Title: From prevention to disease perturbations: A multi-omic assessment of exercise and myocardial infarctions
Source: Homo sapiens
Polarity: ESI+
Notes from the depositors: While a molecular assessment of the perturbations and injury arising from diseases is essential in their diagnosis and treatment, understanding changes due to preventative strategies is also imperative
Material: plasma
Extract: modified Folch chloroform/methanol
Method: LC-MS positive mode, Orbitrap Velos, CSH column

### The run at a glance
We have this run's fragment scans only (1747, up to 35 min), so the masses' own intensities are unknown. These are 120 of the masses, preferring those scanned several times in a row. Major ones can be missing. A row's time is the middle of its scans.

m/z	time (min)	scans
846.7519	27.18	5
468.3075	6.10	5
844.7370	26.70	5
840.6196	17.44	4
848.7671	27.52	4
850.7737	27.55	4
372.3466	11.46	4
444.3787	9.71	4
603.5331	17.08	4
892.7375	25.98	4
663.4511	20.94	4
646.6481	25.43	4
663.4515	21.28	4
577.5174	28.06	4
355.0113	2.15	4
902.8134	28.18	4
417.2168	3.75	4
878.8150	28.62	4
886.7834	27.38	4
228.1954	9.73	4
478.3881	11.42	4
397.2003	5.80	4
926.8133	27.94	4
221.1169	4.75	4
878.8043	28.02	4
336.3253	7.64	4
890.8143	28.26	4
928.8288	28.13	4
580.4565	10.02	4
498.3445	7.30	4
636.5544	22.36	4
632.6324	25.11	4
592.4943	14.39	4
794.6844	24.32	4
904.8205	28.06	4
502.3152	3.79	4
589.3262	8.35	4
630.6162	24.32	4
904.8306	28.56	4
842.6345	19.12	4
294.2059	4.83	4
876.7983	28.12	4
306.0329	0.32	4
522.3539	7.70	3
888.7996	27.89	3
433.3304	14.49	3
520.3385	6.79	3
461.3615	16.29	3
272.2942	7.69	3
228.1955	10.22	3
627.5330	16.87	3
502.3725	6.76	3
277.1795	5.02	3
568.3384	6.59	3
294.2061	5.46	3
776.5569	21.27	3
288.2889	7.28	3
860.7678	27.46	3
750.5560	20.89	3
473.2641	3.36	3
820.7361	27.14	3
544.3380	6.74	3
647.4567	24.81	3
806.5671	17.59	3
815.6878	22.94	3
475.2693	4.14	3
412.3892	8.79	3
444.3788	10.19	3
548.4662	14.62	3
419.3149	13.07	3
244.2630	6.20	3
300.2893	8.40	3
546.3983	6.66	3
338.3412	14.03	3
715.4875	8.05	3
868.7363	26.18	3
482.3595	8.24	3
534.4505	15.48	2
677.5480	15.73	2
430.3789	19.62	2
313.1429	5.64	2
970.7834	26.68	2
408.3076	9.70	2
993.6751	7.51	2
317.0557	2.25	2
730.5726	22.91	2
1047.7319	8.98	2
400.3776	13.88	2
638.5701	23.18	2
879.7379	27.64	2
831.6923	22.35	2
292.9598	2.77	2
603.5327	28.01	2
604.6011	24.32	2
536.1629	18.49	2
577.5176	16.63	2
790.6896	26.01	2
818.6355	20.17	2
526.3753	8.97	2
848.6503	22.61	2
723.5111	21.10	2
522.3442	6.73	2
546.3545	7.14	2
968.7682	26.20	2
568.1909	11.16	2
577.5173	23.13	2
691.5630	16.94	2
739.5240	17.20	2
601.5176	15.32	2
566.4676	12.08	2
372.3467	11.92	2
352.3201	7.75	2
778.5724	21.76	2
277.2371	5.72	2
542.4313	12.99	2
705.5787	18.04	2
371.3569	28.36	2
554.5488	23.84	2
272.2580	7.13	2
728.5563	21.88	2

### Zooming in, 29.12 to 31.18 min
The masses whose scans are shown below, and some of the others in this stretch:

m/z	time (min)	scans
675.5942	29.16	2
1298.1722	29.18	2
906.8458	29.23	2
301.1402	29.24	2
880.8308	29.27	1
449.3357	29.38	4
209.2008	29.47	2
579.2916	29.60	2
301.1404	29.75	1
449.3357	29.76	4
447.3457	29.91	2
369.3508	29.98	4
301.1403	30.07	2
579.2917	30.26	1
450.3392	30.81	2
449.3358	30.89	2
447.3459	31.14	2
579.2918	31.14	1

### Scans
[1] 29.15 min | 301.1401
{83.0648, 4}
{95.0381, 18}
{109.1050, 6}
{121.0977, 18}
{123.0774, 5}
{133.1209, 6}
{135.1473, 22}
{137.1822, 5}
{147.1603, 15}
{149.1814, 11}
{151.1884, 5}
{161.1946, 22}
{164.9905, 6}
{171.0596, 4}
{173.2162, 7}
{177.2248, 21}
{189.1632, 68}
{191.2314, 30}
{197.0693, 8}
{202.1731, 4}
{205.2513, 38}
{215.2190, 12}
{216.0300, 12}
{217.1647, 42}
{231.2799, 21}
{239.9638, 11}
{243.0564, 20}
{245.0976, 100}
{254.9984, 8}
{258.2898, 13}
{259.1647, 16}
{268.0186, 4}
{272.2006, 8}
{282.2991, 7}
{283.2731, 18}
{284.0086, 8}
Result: Tentative composition C16H22NaO4+. A better scan would help confirm this.

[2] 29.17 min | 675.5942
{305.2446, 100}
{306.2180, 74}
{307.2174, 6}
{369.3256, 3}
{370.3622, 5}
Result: Probably CE 18:1, C45H78O2, as [M+Na]+. What was isolated is the M+2 isotope of that ion. Estimated probability 0.86.

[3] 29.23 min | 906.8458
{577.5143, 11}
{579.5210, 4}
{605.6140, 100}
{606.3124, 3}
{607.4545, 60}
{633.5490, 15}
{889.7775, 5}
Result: Tentative composition C57H112NO6+. A better scan would help confirm this.

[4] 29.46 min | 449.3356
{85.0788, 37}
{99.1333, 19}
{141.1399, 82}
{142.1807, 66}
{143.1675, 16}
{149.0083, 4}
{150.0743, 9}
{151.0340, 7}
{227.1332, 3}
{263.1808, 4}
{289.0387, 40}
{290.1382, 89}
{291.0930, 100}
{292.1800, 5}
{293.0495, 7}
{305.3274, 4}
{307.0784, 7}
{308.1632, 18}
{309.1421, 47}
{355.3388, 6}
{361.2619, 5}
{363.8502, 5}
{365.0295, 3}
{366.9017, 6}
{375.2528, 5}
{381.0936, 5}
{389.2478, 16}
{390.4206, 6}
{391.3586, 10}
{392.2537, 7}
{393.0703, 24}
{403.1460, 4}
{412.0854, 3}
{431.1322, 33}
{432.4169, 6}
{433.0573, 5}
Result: Tentative composition C26H45N2O4+. A better scan would help confirm this. Some main peaks are unassigned, so the spectrum may be mixed.

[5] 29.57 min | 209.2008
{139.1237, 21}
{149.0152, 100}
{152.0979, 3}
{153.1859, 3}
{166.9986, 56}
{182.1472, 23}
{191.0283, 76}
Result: Ion formula C13H25N2+; adduct and structure open. A better scan would help confirm this. Some main peaks are unassigned, so the spectrum may be mixed.

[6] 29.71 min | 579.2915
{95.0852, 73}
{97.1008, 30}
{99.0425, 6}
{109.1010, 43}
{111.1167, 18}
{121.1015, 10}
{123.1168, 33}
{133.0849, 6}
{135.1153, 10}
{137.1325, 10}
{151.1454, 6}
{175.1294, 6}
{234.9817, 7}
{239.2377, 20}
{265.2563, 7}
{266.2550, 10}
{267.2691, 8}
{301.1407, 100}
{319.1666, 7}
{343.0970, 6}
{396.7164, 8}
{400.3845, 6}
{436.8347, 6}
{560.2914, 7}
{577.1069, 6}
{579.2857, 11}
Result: Tentative composition C32H44NaO8+. Estimated probability 0.59.
Peak formulas, by exact mass: 95.0852 C7H11+ | 97.1008 C7H13+ | 99.0425 C3H8NaO2+ | 109.1010 C8H13+ | 111.1167 C8H15+ | 121.1015 C9H13+ | 123.1168 C9H15+ | 137.1325 C10H17+ | 239.2377 C16H31O+ | 267.2691 C18H35O+ | 301.1407 C16H22NaO4+ | 319.1666 C20H24NaO2+ | 579.2857 precursor

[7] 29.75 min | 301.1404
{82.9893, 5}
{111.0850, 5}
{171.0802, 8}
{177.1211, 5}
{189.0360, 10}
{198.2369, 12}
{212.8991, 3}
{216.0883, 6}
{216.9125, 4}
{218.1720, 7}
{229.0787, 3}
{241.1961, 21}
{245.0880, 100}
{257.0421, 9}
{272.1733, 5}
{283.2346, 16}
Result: Tentative composition C16H22NaO4+. A better scan would help confirm this.

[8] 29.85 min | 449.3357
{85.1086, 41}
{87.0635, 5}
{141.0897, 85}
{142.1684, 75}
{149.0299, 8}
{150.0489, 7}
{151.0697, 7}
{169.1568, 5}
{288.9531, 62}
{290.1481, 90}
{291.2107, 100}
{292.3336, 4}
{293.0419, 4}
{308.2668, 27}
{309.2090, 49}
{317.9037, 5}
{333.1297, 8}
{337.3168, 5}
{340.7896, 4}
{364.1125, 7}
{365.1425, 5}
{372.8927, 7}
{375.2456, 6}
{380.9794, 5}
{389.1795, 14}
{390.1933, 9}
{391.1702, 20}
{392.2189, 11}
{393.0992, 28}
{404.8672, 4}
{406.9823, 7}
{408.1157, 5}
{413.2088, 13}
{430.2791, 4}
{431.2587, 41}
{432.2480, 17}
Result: Tentative composition C26H45N2O4+. A better scan would help confirm this. Some main peaks are unassigned, so the spectrum may be mixed.

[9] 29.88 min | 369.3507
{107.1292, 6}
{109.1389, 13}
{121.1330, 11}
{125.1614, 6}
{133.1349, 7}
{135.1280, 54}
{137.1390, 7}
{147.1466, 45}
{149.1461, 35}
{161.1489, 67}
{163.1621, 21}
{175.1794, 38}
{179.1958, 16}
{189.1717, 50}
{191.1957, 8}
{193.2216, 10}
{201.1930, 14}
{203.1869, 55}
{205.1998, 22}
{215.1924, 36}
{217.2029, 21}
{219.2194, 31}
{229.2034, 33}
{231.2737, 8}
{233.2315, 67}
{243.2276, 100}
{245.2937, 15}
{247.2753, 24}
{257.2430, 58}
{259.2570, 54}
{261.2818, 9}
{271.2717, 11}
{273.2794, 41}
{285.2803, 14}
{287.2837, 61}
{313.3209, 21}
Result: Tentative composition C27H45+. A better scan would help confirm this. Some main peaks are unassigned, so the spectrum may be mixed.

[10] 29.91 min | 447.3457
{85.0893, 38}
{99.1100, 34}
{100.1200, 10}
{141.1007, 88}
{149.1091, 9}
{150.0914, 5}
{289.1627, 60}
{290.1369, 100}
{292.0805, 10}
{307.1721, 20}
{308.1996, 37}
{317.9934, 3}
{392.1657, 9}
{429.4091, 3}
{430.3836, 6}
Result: Tentative composition C28H47O4+. A better scan would help confirm this. Some main peaks are unassigned, so the spectrum may be mixed.

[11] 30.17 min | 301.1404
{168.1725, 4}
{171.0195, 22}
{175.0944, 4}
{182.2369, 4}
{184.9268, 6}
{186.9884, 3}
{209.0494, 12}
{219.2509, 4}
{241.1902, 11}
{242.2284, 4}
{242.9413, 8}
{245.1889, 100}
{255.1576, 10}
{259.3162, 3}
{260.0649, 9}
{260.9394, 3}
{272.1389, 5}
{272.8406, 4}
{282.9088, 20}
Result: Tentative composition C16H22NaO4+. A better scan would help confirm this.

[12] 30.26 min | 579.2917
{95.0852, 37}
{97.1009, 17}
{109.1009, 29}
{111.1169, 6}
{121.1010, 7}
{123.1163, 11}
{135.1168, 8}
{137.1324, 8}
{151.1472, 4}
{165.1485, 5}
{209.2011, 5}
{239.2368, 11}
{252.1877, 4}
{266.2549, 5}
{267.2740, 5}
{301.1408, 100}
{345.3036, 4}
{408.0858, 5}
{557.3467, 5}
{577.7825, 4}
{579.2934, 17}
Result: Tentative composition C32H44NaO8+. Estimated probability 0.59.
Peak formulas, by exact mass: 95.0852 C7H11+ | 97.1009 C7H13+ | 109.1009 C8H13+ | 111.1169 C8H15+ | 121.1010 C9H13+ | 123.1163 C9H15+ | 135.1168 C10H15+ | 137.1324 C10H17+ | 151.1472 C11H19+ | 239.2368 C16H31O+ | 301.1408 C16H22NaO4+ | 579.2934 precursor

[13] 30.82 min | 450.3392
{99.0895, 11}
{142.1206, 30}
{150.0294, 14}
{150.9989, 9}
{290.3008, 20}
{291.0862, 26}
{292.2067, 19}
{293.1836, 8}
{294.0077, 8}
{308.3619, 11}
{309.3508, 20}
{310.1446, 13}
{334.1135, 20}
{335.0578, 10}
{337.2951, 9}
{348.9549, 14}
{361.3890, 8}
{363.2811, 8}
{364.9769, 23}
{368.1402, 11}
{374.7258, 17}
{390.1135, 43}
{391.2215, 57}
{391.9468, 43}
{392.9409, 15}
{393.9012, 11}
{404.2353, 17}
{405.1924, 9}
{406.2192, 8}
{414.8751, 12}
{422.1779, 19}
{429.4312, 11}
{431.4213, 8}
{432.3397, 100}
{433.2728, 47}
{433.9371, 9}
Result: Tentative composition C26H45N2O4+. What was isolated is the M+1 isotope of that ion.

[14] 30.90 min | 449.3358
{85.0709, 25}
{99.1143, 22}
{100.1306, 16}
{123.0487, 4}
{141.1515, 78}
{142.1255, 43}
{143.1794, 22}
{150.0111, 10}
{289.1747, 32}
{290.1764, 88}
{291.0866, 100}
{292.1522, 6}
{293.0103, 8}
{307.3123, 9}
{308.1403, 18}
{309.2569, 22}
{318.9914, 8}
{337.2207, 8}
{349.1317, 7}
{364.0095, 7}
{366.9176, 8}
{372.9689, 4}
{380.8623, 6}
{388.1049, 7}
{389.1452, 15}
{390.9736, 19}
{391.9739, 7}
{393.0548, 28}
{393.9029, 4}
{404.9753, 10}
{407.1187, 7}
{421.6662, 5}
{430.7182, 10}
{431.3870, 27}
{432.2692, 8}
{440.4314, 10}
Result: Tentative composition C26H45N2O4+. Some main peaks are unassigned, so the spectrum may be mixed.

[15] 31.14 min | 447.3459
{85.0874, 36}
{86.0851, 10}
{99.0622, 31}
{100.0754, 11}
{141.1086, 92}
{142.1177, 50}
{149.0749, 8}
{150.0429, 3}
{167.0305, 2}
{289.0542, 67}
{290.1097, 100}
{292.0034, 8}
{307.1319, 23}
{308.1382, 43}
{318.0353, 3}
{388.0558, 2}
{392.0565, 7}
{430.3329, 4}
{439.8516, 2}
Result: Tentative composition C28H47O4+. A better scan would help confirm this. Some main peaks are unassigned, so the spectrum may be mixed.

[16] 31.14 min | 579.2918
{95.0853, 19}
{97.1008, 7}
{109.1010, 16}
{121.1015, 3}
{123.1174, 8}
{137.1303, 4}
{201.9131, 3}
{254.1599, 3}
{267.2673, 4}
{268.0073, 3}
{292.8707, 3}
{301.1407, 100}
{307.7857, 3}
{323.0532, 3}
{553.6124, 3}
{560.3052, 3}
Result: Tentative composition C32H44NaO8+. Estimated probability 0.59.
Peak formulas, by exact mass: 95.0853 C7H11+ | 97.1008 C7H13+ | 109.1010 C8H13+ | 123.1174 C9H15+ | 267.2673 C18H35O+ | 301.1407 C16H22NaO4+

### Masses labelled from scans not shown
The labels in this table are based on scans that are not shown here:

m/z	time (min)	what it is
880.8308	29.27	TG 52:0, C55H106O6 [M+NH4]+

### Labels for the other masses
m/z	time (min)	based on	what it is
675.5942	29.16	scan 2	perhaps an isotope peak of C45H78NaO2+
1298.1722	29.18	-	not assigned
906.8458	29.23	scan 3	tentatively C57H112NO6+
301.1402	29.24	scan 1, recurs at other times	tentatively C16H22NaO4+ (perhaps background, or a peak's tail)
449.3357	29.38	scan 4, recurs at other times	tentatively C26H45N2O4+ (the spectrum may be mixed) (perhaps background, or a peak's tail)
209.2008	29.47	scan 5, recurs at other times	probably C13H25N2+ (the spectrum may be mixed) (perhaps background, or a peak's tail)
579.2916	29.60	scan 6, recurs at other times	tentatively C32H44NaO8+ (perhaps background, or a peak's tail)
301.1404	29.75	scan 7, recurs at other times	tentatively C16H22NaO4+ (perhaps background, or a peak's tail)
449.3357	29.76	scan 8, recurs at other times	tentatively C26H45N2O4+ (the spectrum may be mixed) (perhaps background, or a peak's tail)
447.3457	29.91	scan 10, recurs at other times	tentatively C28H47O4+ (the spectrum may be mixed) (perhaps background, or a peak's tail)
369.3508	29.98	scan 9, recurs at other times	tentatively C27H45+ (the spectrum may be mixed) (perhaps background, or a peak's tail)
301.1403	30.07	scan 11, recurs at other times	tentatively C16H22NaO4+ (perhaps background, or a peak's tail)
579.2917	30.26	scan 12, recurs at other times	tentatively C32H44NaO8+ (perhaps background, or a peak's tail)
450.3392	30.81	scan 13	perhaps an isotope peak of C26H45N2O4+
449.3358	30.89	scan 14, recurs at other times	tentatively C26H45N2O4+ (the spectrum may be mixed) (perhaps background, or a peak's tail)
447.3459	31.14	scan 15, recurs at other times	tentatively C28H47O4+ (the spectrum may be mixed) (perhaps background, or a peak's tail)
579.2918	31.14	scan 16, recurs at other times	tentatively C32H44NaO8+ (perhaps background, or a peak's tail)